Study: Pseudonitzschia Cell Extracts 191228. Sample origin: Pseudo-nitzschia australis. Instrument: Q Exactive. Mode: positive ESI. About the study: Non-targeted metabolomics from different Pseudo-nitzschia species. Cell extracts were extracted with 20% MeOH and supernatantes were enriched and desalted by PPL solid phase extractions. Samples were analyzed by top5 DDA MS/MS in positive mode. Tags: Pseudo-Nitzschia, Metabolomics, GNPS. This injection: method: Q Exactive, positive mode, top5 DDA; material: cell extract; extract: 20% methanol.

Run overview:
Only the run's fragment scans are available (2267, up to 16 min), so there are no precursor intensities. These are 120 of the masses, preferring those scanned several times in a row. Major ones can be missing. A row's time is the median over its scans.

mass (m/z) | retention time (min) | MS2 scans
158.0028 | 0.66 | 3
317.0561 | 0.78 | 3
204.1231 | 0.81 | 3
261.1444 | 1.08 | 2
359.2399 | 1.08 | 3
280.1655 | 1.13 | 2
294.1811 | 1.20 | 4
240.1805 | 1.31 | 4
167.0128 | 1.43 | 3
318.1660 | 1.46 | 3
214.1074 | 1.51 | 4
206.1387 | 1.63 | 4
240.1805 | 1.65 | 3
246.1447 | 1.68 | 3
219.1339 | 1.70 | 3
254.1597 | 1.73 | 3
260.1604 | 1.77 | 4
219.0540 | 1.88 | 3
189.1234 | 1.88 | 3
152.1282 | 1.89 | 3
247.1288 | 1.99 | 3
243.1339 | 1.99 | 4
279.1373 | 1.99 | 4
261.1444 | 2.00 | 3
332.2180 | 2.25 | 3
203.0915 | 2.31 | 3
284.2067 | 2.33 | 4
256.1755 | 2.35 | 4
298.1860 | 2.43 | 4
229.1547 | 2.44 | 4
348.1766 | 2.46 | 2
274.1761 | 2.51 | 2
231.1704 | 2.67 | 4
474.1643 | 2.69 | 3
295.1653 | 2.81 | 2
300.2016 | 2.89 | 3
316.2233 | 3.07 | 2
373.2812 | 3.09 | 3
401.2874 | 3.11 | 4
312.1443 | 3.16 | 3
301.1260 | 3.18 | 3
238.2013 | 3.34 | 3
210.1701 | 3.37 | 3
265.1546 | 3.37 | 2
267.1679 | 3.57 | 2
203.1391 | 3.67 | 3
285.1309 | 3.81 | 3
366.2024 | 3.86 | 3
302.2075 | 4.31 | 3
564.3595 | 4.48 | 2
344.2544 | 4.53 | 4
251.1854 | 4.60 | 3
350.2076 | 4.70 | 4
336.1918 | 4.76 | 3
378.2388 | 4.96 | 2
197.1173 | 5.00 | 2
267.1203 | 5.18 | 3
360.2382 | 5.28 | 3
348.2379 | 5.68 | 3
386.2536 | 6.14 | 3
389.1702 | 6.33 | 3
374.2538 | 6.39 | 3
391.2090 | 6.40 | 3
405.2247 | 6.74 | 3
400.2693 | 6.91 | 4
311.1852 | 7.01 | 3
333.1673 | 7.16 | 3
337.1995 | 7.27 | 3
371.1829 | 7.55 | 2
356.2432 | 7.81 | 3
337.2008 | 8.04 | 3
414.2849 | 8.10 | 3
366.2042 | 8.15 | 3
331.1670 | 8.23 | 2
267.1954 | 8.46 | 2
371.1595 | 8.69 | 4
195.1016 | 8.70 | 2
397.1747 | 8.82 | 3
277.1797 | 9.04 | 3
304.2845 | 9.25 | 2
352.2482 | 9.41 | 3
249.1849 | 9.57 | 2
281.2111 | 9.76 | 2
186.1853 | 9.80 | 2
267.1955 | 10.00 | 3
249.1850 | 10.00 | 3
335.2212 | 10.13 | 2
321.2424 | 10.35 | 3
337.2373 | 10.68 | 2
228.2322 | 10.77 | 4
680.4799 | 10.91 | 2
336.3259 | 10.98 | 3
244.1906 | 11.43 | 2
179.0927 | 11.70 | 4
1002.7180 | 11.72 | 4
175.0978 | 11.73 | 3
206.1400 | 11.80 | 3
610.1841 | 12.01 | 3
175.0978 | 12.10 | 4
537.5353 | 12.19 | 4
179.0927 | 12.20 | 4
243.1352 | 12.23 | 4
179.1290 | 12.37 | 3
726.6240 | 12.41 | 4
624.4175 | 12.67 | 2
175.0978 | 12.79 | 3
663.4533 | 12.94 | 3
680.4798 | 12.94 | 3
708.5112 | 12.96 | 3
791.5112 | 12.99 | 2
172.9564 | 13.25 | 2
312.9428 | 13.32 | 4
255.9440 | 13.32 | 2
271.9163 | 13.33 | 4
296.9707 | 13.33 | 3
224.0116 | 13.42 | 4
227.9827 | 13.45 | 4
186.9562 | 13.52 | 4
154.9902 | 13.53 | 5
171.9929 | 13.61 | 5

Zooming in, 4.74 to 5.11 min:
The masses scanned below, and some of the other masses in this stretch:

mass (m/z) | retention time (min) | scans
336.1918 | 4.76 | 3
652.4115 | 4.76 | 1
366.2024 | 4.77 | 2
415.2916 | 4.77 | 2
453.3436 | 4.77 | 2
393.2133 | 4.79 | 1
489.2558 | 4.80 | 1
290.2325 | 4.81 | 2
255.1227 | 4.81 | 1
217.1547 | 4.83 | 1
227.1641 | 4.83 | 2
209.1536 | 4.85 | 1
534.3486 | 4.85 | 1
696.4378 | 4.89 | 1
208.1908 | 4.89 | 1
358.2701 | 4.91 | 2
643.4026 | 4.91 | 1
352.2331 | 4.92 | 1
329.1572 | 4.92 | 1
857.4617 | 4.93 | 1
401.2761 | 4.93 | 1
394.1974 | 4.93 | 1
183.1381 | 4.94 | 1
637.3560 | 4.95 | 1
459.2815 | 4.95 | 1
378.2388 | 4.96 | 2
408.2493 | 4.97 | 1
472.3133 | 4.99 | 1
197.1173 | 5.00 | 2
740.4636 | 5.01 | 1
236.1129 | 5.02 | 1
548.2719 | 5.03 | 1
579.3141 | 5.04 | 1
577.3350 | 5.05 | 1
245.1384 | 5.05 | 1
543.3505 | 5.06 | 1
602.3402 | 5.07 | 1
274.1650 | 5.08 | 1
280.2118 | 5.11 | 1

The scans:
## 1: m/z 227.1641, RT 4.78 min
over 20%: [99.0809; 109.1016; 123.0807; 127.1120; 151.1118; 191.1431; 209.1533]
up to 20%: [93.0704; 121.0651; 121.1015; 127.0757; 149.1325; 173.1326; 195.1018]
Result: Ion formula C13H23O3+; adduct and structure open.
Fragment ions: 209.1533 C13H21O2+ (H2O lost) | 191.1431 C13H19O+ (2 H2O lost) | 173.1326 C13H17+ (3 H2O lost) | 151.1118 C10H15O+ (C3H8O2 lost) | 149.1325 C11H17+ (C2H6O3 lost) | 127.1120 C8H15O+ (C5H8O2 lost) | 127.0757 C7H11O2+ (C6H12O lost) | 123.0807 C8H11O+ (C5H12O2 lost) | 121.1015 C9H13+ (C4H10O3 lost) | 121.0651 C8H9O+ | 109.1016 C8H13+ (C5H10O3 lost) | 99.0809 C6H11O+ (C7H12O2 lost) | 93.0704 C7H9+ (C6H14O3 lost)

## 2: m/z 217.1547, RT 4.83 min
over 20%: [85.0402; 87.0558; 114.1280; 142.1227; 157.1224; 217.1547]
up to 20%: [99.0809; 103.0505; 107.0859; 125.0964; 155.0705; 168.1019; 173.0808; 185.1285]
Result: Likely formula C10H20N2O3 ([M+H]+, ion C10H21N2O3+).
Fragment ions: 217.1547 precursor | 185.1285 C9H17N2O2+ (CH4O lost) | 168.1019 C9H14NO2+ | 157.1224 C9H17O2+ (CH4N2O lost) | 142.1227 C8H16NO+ (C2H5NO2 lost) | 125.0964 C8H13O+ (C2H8N2O2 lost) | 114.1280 C7H16N+ (C3H5NO3 lost) | 107.0859 C8H11+ | 103.0505 C3H7N2O2+ (C7H14O lost) | 99.0809 C6H11O+ (C4H10N2O2 lost) | 87.0558 C3H7N2O+ (C7H14O2 lost) | 85.0402 C3H5N2O+ (C7H16O2 lost)

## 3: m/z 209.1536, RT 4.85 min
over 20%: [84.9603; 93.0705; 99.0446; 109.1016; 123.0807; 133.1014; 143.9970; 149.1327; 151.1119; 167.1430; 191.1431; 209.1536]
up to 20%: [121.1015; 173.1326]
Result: Ion formula C13H21O2+; adduct and structure open.
Fragment ions: 209.1536 precursor | 191.1431 C13H19O+ (H2O lost) | 173.1326 C13H17+ (2 H2O lost) | 167.1430 C11H19O+ (C2H2O lost) | 151.1119 C10H15O+ (C3H6O lost) | 149.1327 C11H17+ (C2H4O2 lost) | 133.1014 C10H13+ (C3H8O2 lost) | 123.0807 C8H11O+ (C5H10O lost) | 121.1015 C9H13+ (C4H8O2 lost) | 109.1016 C8H13+ (C5H8O2 lost) | 99.0446 C5H7O2+ (C8H14 lost) | 93.0705 C7H9+ (C6H12O2 lost)

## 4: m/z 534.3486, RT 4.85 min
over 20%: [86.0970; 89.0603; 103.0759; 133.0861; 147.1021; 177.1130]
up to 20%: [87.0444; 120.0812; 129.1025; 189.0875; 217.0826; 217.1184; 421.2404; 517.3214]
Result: Ion formula C23H52NO12+; adduct and structure open. Likely class: Organooxygen compounds.
Fragment ions: 517.3214 C23H49O12+ (NH3 lost) | 177.1130 C8H17O4+ | 147.1021 C7H15O3+ | 133.0861 C6H13O3+ | 103.0759 C5H11O2+ | 89.0603 C4H9O2+ | 87.0444 C4H7O2+

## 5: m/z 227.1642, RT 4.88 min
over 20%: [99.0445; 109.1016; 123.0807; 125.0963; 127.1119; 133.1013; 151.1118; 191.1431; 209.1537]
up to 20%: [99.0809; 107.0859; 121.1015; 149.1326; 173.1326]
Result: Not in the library, but it fragments like 7-methylidene-10-oxo-4-propan-2-ylundec-5-enoic acid (C=C(C=CC(CCC(=O)O)C(C)C)CCC(C)=O) offset by -26.0157 = -C2H2. So [M+H]+ of C13H22O3. Treat the relationship as a lead only.
Fragment ions: 209.1537 C13H21O2+ (H2O lost) | 191.1431 C13H19O+ (2 H2O lost) | 173.1326 C13H17+ (3 H2O lost) | 151.1118 C10H15O+ (C3H8O2 lost) | 149.1326 C11H17+ (C2H6O3 lost) | 133.1013 C10H13+ | 127.1119 C8H15O+ (C5H8O2 lost) | 123.0807 C8H11O+ (C5H12O2 lost) | 121.1015 C9H13+ (C4H10O3 lost) | 109.1016 C8H13+ (C5H10O3 lost) | 107.0859 C8H11+ (C5H12O3 lost) | 99.0445 C5H7O2+ (C8H16O lost)

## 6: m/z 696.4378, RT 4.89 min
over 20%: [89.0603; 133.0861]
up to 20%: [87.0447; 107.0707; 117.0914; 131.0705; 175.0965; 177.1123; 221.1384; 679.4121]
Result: Likely HO-PEG15-OH, OCCOCCOCCOCCOCCOCCOCCOCCOCCOCCOCCOCCOCCOCCOCCO (C30H62O16, [M+NH4]+).
Fragment ions: 679.4121 C30H63O16+ (NH3 lost) | 177.1123 C8H17O4+ from *CCOCCOCCOCCO | 133.0861 C6H13O3+ from *CCOCCOCCO | 131.0705 C6H11O3+ | 89.0603 C4H9O2+ from *CCOCCO | 87.0447 C4H7O2+
Structure candidates for C30H62O16 [M+NH4]+, most likely first: HO-PEG15-OH, OCCOCCOCCOCCOCCOCCOCCOCCOCCOCCOCCOCCOCCOCCOCCO (89%) | not listed (11%)

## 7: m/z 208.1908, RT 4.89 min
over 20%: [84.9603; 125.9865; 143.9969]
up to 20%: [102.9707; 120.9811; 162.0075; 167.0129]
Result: Best ion formula, uncertain: C10H26NO3+. The call may need more than this one scan. Much of the strong signal is not assigned to this ion.

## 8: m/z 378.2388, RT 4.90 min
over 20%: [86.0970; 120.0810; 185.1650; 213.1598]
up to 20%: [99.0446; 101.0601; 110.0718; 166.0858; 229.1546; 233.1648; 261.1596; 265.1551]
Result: [M+H]+ of C20H31N3O4; a weak lead is Ile-Val-Phe, CCC(C)C(N)C(=O)NC(C(=O)NC(Cc1ccccc1)C(=O)O)C(C)C or something close to it. Likely class: Polypeptides.
Fragment ions: 261.1596 C15H21N2O2+ (C5H11NO2 lost) | 233.1648 C14H21N2O+ (C6H11NO3 lost) | 229.1546 C11H21N2O3+ (C9H11NO lost) | 213.1598 C11H21N2O2+ (C9H11NO2 lost) | 185.1650 C10H21N2O+ (C10H11NO3 lost) | 166.0858 C9H12NO2+ | 120.0810 C8H10N+ | 110.0718 C5H8N3+ | 86.0970 C5H12N+
Structure candidates for C20H31N3O4 [M+H]+, most likely first: Ile-Val-Phe, CCC(C)C(N)C(=O)NC(C(=O)NC(Cc1ccccc1)C(=O)O)C(C)C (13%) | Leu-Val-Phe, CC(C)CC(N)C(=O)NC(C(=O)NC(Cc1ccccc1)C(=O)O)C(C)C (10%) | Val-Leu-Phe, CC(C)CC(NC(=O)C(N)C(C)C)C(=O)NC(Cc1ccccc1)C(=O)O (7%) | Val-Ile-Phe, CCC(C)C(NC(=O)C(N)C(C)C)C(=O)NC(Cc1ccccc1)C(=O)O (6%) | not listed (64%)

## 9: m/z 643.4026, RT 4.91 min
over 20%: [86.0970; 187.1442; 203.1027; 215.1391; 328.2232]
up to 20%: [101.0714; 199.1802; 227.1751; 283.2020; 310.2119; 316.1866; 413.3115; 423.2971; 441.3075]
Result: Likely formula C30H54N6O9 ([M+H]+, ion C30H55N6O9+).
Fragment ions: 328.2232 C16H30N3O4+ | 316.1866 C14H26N3O5+ | 283.2020 C15H27N2O3+ | 215.1391 C10H19N2O3+ | 203.1027 C8H15N2O4+ | 199.1802 C11H23N2O+ | 187.1442 C9H19N2O2+ | 86.0970 C5H12N+
Structure candidates for C30H54N6O9 [M+H]+, most likely first: CCC(C)C(NC(=O)C(NC(=O)C(N)C(C)O)C(C)O)C(=O)N1CCCC1C(=O)NC(C(=O)NC(CC(C)C)C(=O)O)C(C)C (in silico) (5%) | CC(C)CC(NC(=O)C(NC(=O)C(NC(=O)C(CC(C)C)NC(=O)C1CCCN1C(=O)C(N)C(C)O)C(C)C)C(C)O)C(=O)O (4%) | O=C1CCCC(=O)N(O)CCCCCNC(=O)CCCC(=O)N(O)CCCCCNC(=O)CCCC(=O)N(O)CCCCCN1 (3%) | not listed (88%)

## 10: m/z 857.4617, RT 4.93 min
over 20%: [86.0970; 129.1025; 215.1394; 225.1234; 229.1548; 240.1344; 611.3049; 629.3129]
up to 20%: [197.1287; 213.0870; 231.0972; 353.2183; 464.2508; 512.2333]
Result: Best ion formula, uncertain: C38H65N8O14+.
Fragment ions: 240.1344 C11H18N3O3+ | 231.0972 C9H15N2O5+ | 229.1548 C11H21N2O3+ | 225.1234 C11H17N2O3+ | 215.1394 C10H19N2O3+ | 213.0870 C9H13N2O4+ | 197.1287 C10H17N2O2+ | 129.1025 C6H13N2O+ | 86.0970 C5H12N+

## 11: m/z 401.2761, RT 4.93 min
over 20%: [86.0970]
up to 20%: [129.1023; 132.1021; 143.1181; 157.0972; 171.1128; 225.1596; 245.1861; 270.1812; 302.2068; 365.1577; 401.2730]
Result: Likely formula C19H36N4O5 ([M+H]+, ion C19H37N4O5+).
Fragment ions: 401.2730 precursor | 270.1812 C13H24N3O3+ (C6H13NO2 lost) | 245.1861 C12H25N2O3+ (C7H12N2O2 lost) | 225.1596 C12H21N2O2+ (C7H16N2O3 lost) | 171.1128 C8H15N2O2+ | 157.0972 C7H13N2O2+ | 143.1181 C7H15N2O+ | 132.1021 C6H14NO2+ | 86.0970 C5H12N+

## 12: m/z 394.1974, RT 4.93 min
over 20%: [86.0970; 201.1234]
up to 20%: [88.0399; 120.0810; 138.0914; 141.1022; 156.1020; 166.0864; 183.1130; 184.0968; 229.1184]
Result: [M+H]+ of C19H27N3O6; a weak lead is Asp-Ile-Phe, CCC(C)C(NC(=O)C(N)CC(=O)O)C(=O)NC(Cc1ccccc1)C(=O)O or something close to it. Likely class: Polypeptides.
Fragment ions: 229.1184 C10H17N2O4+ (C9H11NO2 lost) | 201.1234 C9H17N2O3+ (C10H11NO3 lost) | 183.1130 C9H15N2O2+ | 166.0864 C9H12NO2+ | 156.1020 C8H14NO2+ | 141.1022 C7H13N2O+ | 120.0810 C8H10N+ | 86.0970 C5H12N+

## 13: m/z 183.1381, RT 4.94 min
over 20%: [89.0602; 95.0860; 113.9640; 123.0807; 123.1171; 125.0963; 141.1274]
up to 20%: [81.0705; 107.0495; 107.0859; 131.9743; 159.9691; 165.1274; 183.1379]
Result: Likely formula C11H18O2 ([M+H]+, ion C11H19O2+).
Fragment ions: 183.1379 precursor | 165.1274 C11H17O+ (H2O lost) | 141.1274 C9H17O+ (C2H2O lost) | 125.0963 C8H13O+ (C3H6O lost) | 123.1171 C9H15+ (C2H4O2 lost) | 123.0807 C8H11O+ (C3H8O lost) | 107.0859 C8H11+ (C3H8O2 lost) | 95.0860 C7H11+ (C4H8O2 lost) | 81.0705 C6H9+ (C5H10O2 lost)

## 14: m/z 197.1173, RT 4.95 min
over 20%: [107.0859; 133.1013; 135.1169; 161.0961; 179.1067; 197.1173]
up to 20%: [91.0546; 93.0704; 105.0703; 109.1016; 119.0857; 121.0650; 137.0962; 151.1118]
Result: Loliolide, C11H16O3, [M+H]+, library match (level 2). SMILES CC1(C)CC(O)CC2(C)OC(=O)C=C12. Belongs to Organoheterocyclic compounds > Benzofurans.
Fragment ions: 197.1173 precursor | 179.1067 C11H15O2+ (H2O lost) | 161.0961 C11H13O+ (2 H2O lost) | 151.1118 C10H15O+ (CH2O2 lost) | 137.0962 C9H13O+ (C2H4O2 lost) | 135.1169 C10H15+ (CH2O3 lost) | 133.1013 C10H13+ (CH2O2 + H2O lost) | 121.0650 C8H9O+ (C3H8O2 lost) | 119.0857 C9H11+ (C2H6O3 lost) | 109.1016 C8H13+ (C3H4O3 lost) | 107.0859 C8H11+ (C3H6O3 lost) | 105.0703 C8H9+ (C3H8O3 lost) | 93.0704 C7H9+ (C4H8O3 lost) | 91.0546 C7H7+ (C4H10O3 lost)

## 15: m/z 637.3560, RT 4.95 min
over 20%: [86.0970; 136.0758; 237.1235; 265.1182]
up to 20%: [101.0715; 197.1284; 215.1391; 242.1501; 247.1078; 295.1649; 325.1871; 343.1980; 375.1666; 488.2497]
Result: Likely formula C30H48N6O9 ([M+H]+, ion C30H49N6O9+).
Fragment ions: 488.2497 C21H36N4O9+• | 343.1980 C15H27N4O5+ | 265.1182 C13H17N2O4+ | 247.1078 C13H15N2O3+ | 242.1501 C11H20N3O3+ | 237.1235 C12H17N2O3+ | 215.1391 C10H19N2O3+ | 197.1284 C10H17N2O2+ | 136.0758 C8H10NO+ | 101.0715 C4H9N2O+ | 86.0970 C5H12N+

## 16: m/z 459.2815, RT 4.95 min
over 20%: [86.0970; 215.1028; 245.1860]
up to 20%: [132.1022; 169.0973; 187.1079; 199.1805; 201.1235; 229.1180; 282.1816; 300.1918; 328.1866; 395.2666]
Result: [M+H]+ of C21H38N4O7; a weak lead is CCC(C)C(N)C(=O)NC(CC(C)C)C(=O)NC(CC(=O)O)C(=O)NC(C(=O)O)C(C)C or something close to it. Likely class: Polypeptides.
Fragment ions: 328.1866 C15H26N3O5+ (C6H13NO2 lost) | 245.1860 C12H25N2O3+ | 229.1180 C10H17N2O4+ | 215.1028 C9H15N2O4+ | 201.1235 C9H17N2O3+ | 187.1079 C8H15N2O3+ | 169.0973 C8H13N2O2+ | 86.0970 C5H12N+

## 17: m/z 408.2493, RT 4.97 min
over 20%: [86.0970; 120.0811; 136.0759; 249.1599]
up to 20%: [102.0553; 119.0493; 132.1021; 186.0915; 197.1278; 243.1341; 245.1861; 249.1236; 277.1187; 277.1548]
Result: Likely formula C21H33N3O5 ([M+H]+, ion C21H34N3O5+).
Fragment ions: 277.1548 C15H21N2O3+ (C6H13NO2 lost) | 277.1187 C14H17N2O4+ (C7H17NO lost) | 249.1599 C14H21N2O2+ (C7H13NO3 lost) | 249.1236 C13H17N2O3+ (C8H17NO2 lost) | 245.1861 C12H25N2O3+ (C9H9NO2 lost) | 136.0759 C8H10NO+ | 120.0811 C8H10N+ | 86.0970 C5H12N+
Structure candidates for C21H33N3O5 [M+H]+, most likely first: Tyr-Leu-Leu, CC(C)CC(NC(=O)C(CC(C)C)NC(=O)C(N)Cc1ccc(O)cc1)C(=O)O (7%) | Neurotensin 11-13, CCC(C)C(NC(=O)C(N)Cc1ccc(O)cc1)C(=O)NC(CC(C)C)C(=O)O (4%) | not listed (89%)

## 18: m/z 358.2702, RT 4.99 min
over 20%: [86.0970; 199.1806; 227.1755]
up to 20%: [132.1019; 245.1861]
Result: Likely formula C18H35N3O4 ([M+H]+, ion C18H36N3O4+).
Fragment ions: 245.1861 C12H25N2O3+ (C6H11NO lost) | 227.1755 C12H23N2O2+ (C6H13NO2 lost) | 199.1806 C11H23N2O+ (C7H13NO3 lost) | 86.0970 C5H12N+
Structure candidates for C18H35N3O4 [M+H]+, most likely first: Leu-leu-leu, CC(C)CC(N)C(=O)NC(CC(C)C)C(=O)NC(CC(C)C)C(=O)O (15%) | Ile-Ile-Ile, CCC(C)C(N)C(=O)NC(C(=O)NC(C(=O)O)C(C)CC)C(C)CC (4%) | not listed (81%)

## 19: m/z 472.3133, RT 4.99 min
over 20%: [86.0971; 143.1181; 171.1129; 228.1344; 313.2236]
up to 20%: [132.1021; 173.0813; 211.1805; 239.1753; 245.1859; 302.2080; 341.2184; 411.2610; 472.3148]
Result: Likely formula C22H41N5O6 ([M+H]+, ion C22H42N5O6+).
Fragment ions: 472.3148 precursor | 341.2184 C16H29N4O4+ (C6H13NO2 lost) | 313.2236 C15H29N4O3+ (C7H13NO3 lost) | 302.2080 C14H28N3O4+ (C8H14N2O2 lost) | 245.1859 C12H25N2O3+ | 239.1753 C13H23N2O2+ | 228.1344 C10H18N3O3+ | 211.1805 C12H23N2O+ | 173.0813 C8H13O4+ | 171.1129 C8H15N2O2+ | 143.1181 C7H15N2O+ | 132.1021 C6H14NO2+ | 86.0971 C5H12N+

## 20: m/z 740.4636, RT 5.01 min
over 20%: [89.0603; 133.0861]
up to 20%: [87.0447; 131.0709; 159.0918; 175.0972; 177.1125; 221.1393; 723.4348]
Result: Likely HO-PEG16-OH, OCCOCCOCCOCCOCCOCCOCCOCCOCCOCCOCCOCCOCCOCCOCCOCCO (C32H66O17, [M+NH4]+). Likely class: Organooxygen compounds.
Fragment ions: 177.1125 C8H17O4+ from *CCOCCOCCOCCO | 133.0861 C6H13O3+ from *CCOCCOCCO | 131.0709 C6H11O3+ | 89.0603 C4H9O2+ from *CCOCCO | 87.0447 C4H7O2+
Structure candidates for C32H66O17 [M+NH4]+, most likely first: HO-PEG16-OH, OCCOCCOCCOCCOCCOCCOCCOCCOCCOCCOCCOCCOCCOCCOCCOCCO (83%) | not listed (17%)

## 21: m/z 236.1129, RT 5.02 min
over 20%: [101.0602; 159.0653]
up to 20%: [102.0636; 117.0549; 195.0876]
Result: Likely triacetin, CC(=O)OCC(COC(C)=O)OC(C)=O (C9H14O6, [M+NH4]+).
Fragment ions: 195.0876 C7H15O6+ (C2H3N lost) | 159.0653 C7H11O4+ (C2H7NO2 lost) | 101.0602 C5H9O2+ (C4H9NO4 lost)
Structure candidates for C9H14O6 [M+NH4]+, most likely first: triacetin, CC(=O)OCC(COC(C)=O)OC(C)=O (73%) | 1,1-diacetyloxypropan-2-yl acetate, CC(=O)OC(C)C(OC(C)=O)OC(C)=O (6%) | not listed (21%)

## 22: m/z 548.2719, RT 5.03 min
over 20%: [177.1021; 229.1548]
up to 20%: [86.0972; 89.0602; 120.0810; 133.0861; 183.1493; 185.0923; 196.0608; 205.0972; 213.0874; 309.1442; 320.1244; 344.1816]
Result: Likely formula C26H37N5O8 ([M+H]+, ion C26H38N5O8+).
Fragment ions: 344.1816 C15H26N3O6+ | 320.1244 C15H18N3O5+ | 229.1548 C11H21N2O3+ | 213.0874 C9H13N2O4+ | 205.0972 C11H13N2O2+ | 185.0923 C8H13N2O3+ | 177.1021 C10H13N2O+ | 133.0861 C6H13O3+ | 120.0810 C8H10N+ | 89.0602 C4H9O2+ | 86.0972 C5H12N+
Structure candidates for C26H37N5O8 [M+H]+, most likely first: CCC(C)C(NC(=O)C1CCCN1C(=O)C(CC(=O)O)NC(=O)C(Cc1ccccc1)NC(=O)CN)C(=O)O (in silico) (7%) | CC(C)CC(NC(=O)C1CCCN1C(=O)C(CC(=O)O)NC(=O)C(Cc1ccccc1)NC(=O)CN)C(=O)O (in silico) (3%) | not listed (90%)

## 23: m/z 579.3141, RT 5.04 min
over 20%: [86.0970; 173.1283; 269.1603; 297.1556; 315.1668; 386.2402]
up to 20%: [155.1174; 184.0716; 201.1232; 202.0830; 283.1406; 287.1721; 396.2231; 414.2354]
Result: Fragments with one fitting formula: 173.1283 C8H17N2O2+, 86.0970 C5H12N+. Candidate ion formulas, none certain: C27H43N6O8+ 0.24. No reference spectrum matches.

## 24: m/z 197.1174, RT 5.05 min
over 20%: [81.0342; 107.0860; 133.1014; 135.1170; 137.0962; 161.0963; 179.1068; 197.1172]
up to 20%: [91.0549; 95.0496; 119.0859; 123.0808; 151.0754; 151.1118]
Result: Likely Loliolide, CC1(C)CC(O)CC2(C)OC(=O)C=C12 (C11H16O3, [M+H]+).
Fragment ions: 197.1172 precursor | 179.1068 C11H15O2+ (H2O lost) | 161.0963 C11H13O+ (2 H2O lost) | 151.1118 C10H15O+ (CH2O2 lost) | 151.0754 C9H11O2+ (C2H6O lost) | 137.0962 C9H13O+ (C2H4O2 lost) | 135.1170 C10H15+ (CH2O3 lost) | 133.1014 C10H13+ (CH2O2 + H2O lost) | 123.0808 C8H11O+ (C3H6O2 lost) | 119.0859 C9H11+ (C2H6O3 lost) | 107.0860 C8H11+ (C3H6O3 lost) | 95.0496 C6H7O+ (C5H10O2 lost) | 91.0549 C7H7+ (C4H10O3 lost) | 81.0342 C5H5O+ (C6H12O2 lost)
Structure candidates for C11H16O3 [M+H]+, most likely first: Loliolide, CC1(C)CC(O)CC2(C)OC(=O)C=C12 (81%) | not listed (19%)

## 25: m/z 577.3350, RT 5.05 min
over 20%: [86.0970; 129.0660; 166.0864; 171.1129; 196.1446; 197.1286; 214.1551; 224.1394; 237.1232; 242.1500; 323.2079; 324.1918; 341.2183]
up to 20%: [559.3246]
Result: [M+H]+ of C28H44N6O7; a weak lead is CCC(C)C(NC(=O)C(N)CCC(N)=O)C(=O)NCC(=O)NC(CC(C)C)C(=O)NC(Cc1ccccc1)C(=O)O or something close to it. Likely class: Polypeptides.
Fragment ions: 559.3246 C28H43N6O6+ (H2O lost) | 341.2183 C16H29N4O4+ | 324.1918 C16H26N3O4+ | 242.1500 C11H20N3O3+ | 237.1232 C12H17N2O3+ | 224.1394 C11H18N3O2+ | 214.1551 C10H20N3O2+ | 197.1286 C10H17N2O2+ | 196.1446 C10H18N3O+ | 171.1129 C8H15N2O2+ | 166.0864 C9H12NO2+ | 129.0660 C5H9N2O2+ | 86.0970 C5H12N+
Structure candidates for C28H44N6O7 [M+H]+, most likely first: CCC(C)C(NC(=O)C(N)CCC(N)=O)C(=O)NCC(=O)NC(CC(C)C)C(=O)NC(Cc1ccccc1)C(=O)O (16%) | CCC(C)C(NC(=O)CNC(=O)C(NC(=O)C(N)CCC(N)=O)C(C)CC)C(=O)NC(Cc1ccccc1)C(=O)O (in silico) (5%) | not listed (79%)

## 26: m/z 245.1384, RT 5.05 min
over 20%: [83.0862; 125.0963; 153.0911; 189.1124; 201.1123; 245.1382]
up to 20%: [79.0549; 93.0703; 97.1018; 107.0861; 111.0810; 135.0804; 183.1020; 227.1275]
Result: Formula only (level 4): C12H20O5, [M+H]+.
Fragment ions: 245.1382 precursor | 227.1275 C12H19O4+ (H2O lost) | 201.1123 C10H17O4+ (C2H4O lost) | 189.1124 C9H17O4+ (C3H4O lost) | 183.1020 C10H15O3+ (C2H6O2 lost) | 153.0911 C9H13O2+ (C3H8O3 lost) | 135.0804 C9H11O+ | 125.0963 C8H13O+ (C4H8O4 lost) | 111.0810 C7H11O+ (C5H10O4 lost) | 107.0861 C8H11+ (C4H10O5 lost) | 97.1018 C7H13+ (C5H8O5 lost) | 93.0703 C7H9+ (C5H12O5 lost) | 83.0862 C6H11+ (C6H10O5 lost) | 79.0549 C6H7+ (C6H14O5 lost)

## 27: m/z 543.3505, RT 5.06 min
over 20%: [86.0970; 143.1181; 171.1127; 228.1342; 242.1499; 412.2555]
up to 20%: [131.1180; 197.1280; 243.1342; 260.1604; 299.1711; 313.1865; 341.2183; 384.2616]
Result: Likely formula C25H46N6O7 ([M+H]+, ion C25H47N6O7+).
Fragment ions: 412.2555 C19H34N5O5+ (C6H13NO2 lost) | 384.2616 C18H34N5O4+ (C7H13NO3 lost) | 341.2183 C16H29N4O4+ | 299.1711 C13H23N4O4+ | 260.1604 C11H22N3O4+ | 243.1342 C11H19N2O4+ | 242.1499 C11H20N3O3+ | 228.1342 C10H18N3O3+ | 197.1280 C10H17N2O2+ | 171.1127 C8H15N2O2+ | 143.1181 C7H15N2O+ | 131.1180 C6H15N2O+ | 86.0970 C5H12N+

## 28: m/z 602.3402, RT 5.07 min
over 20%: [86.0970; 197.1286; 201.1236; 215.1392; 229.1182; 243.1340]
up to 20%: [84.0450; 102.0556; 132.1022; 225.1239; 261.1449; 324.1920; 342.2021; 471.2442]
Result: Likely formula C27H47N5O10 ([M+H]+, ion C27H48N5O10+).
Fragment ions: 342.2021 C16H28N3O5+ | 324.1920 C16H26N3O4+ | 261.1449 C11H21N2O5+ | 243.1340 C11H19N2O4+ | 229.1182 C10H17N2O4+ | 225.1239 C11H17N2O3+ | 215.1392 C10H19N2O3+ | 201.1236 C9H17N2O3+ | 197.1286 C10H17N2O2+ | 132.1022 C6H14NO2+ | 102.0556 C4H8NO2+ | 86.0970 C5H12N+ | 84.0450 C4H6NO+

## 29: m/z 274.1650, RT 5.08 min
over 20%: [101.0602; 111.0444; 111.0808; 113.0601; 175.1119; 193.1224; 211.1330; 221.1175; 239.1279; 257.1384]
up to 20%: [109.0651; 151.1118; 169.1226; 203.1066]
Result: Ion formula C13H24NO5+; adduct and structure open.
Fragment ions: 257.1384 C13H21O5+ (NH3 lost) | 239.1279 C13H19O4+ (H2O + NH3 lost) | 221.1175 C13H17O3+ (2 H2O + NH3 lost) | 211.1330 C12H19O3+ (CH5NO2 lost) | 203.1066 C13H15O2+ | 193.1224 C12H17O2+ | 175.1119 C12H15O+ | 169.1226 C10H17O2+ (C3H7NO3 lost) | 151.1118 C10H15O+ (C3H9NO4 lost) | 113.0601 C6H9O2+ (C7H15NO3 lost) | 111.0808 C7H11O+ (C6H13NO4 lost) | 111.0444 C6H7O2+ (C7H17NO3 lost) | 109.0651 C7H9O+ (C6H15NO4 lost) | 101.0602 C5H9O2+ (C8H15NO3 lost)

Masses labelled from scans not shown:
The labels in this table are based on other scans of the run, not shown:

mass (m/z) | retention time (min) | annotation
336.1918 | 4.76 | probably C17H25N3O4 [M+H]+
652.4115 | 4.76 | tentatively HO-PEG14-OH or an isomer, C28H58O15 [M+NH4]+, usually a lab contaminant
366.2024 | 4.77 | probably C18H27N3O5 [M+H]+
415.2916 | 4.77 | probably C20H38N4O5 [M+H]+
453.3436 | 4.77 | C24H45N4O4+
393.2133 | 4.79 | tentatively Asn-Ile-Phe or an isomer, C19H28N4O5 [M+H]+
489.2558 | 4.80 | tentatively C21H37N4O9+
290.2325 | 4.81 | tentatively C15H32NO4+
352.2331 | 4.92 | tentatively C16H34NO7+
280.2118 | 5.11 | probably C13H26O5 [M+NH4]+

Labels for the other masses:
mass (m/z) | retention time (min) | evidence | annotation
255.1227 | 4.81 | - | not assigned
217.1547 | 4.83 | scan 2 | probably C10H20N2O3 [M+H]+
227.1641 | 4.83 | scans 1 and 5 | probably C13H22O3 [M+H]+
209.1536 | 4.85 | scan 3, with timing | probably [M+H-H2O]+ of the molecule that gives 227.1641 (C13H22O3)
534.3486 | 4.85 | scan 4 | C23H52NO12+
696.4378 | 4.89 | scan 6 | likely HO-PEG15-OH, C30H62O16 [M+NH4]+, usually a lab contaminant
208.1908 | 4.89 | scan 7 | tentatively C10H26NO3+ (the spectrum may be mixed)
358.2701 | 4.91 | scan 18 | probably C18H35N3O4 [M+H]+
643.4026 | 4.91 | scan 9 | probably C30H54N6O9 [M+H]+
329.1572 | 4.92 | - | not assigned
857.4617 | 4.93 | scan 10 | tentatively C38H65N8O14+
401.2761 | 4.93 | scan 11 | probably C19H36N4O5 [M+H]+
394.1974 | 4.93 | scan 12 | tentatively Asp-Ile-Phe or an isomer, C19H27N3O6 [M+H]+
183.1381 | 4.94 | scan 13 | probably C11H18O2 [M+H]+
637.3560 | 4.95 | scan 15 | probably C30H48N6O9 [M+H]+
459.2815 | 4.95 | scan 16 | tentatively CCC(C)C(N)C(=O)NC(CC(C)C)C(=O)NC(CC(=O)O)C(=O)NC(C(=O)O)C(C)C or an isomer, C21H38N4O7 [M+H]+
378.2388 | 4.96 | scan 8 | tentatively Ile-Val-Phe or an isomer, C20H31N3O4 [M+H]+
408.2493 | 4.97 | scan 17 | probably C21H33N3O5 [M+H]+
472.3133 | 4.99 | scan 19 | probably C22H41N5O6 [M+H]+
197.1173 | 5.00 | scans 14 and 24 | putatively Loliolide, C11H16O3 [M+H]+
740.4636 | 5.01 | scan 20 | likely HO-PEG16-OH, C32H66O17 [M+NH4]+, usually a lab contaminant
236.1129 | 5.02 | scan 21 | likely triacetin, C9H14O6 [M+NH4]+
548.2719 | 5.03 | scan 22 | probably C26H37N5O8 [M+H]+
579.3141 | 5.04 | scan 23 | not assigned
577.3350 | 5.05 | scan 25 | tentatively CCC(C)C(NC(=O)C(N)CCC(N)=O)C(=O)NCC(=O)NC(CC(C)C)C(=O)NC(Cc1ccccc1)C(=O)O or an isomer, C28H44N6O7 [M+H]+
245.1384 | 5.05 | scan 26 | probably C12H20O5 [M+H]+
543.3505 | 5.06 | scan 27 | probably C25H46N6O7 [M+H]+
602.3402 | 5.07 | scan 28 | probably C27H47N5O10 [M+H]+
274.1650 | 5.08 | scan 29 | C13H24NO5+

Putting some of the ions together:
- At 4.83 min, 2 masses probably come from one molecule, C13H22O3: 227.1641 [M+H]+ and 209.1536 [M+H-H2O]+.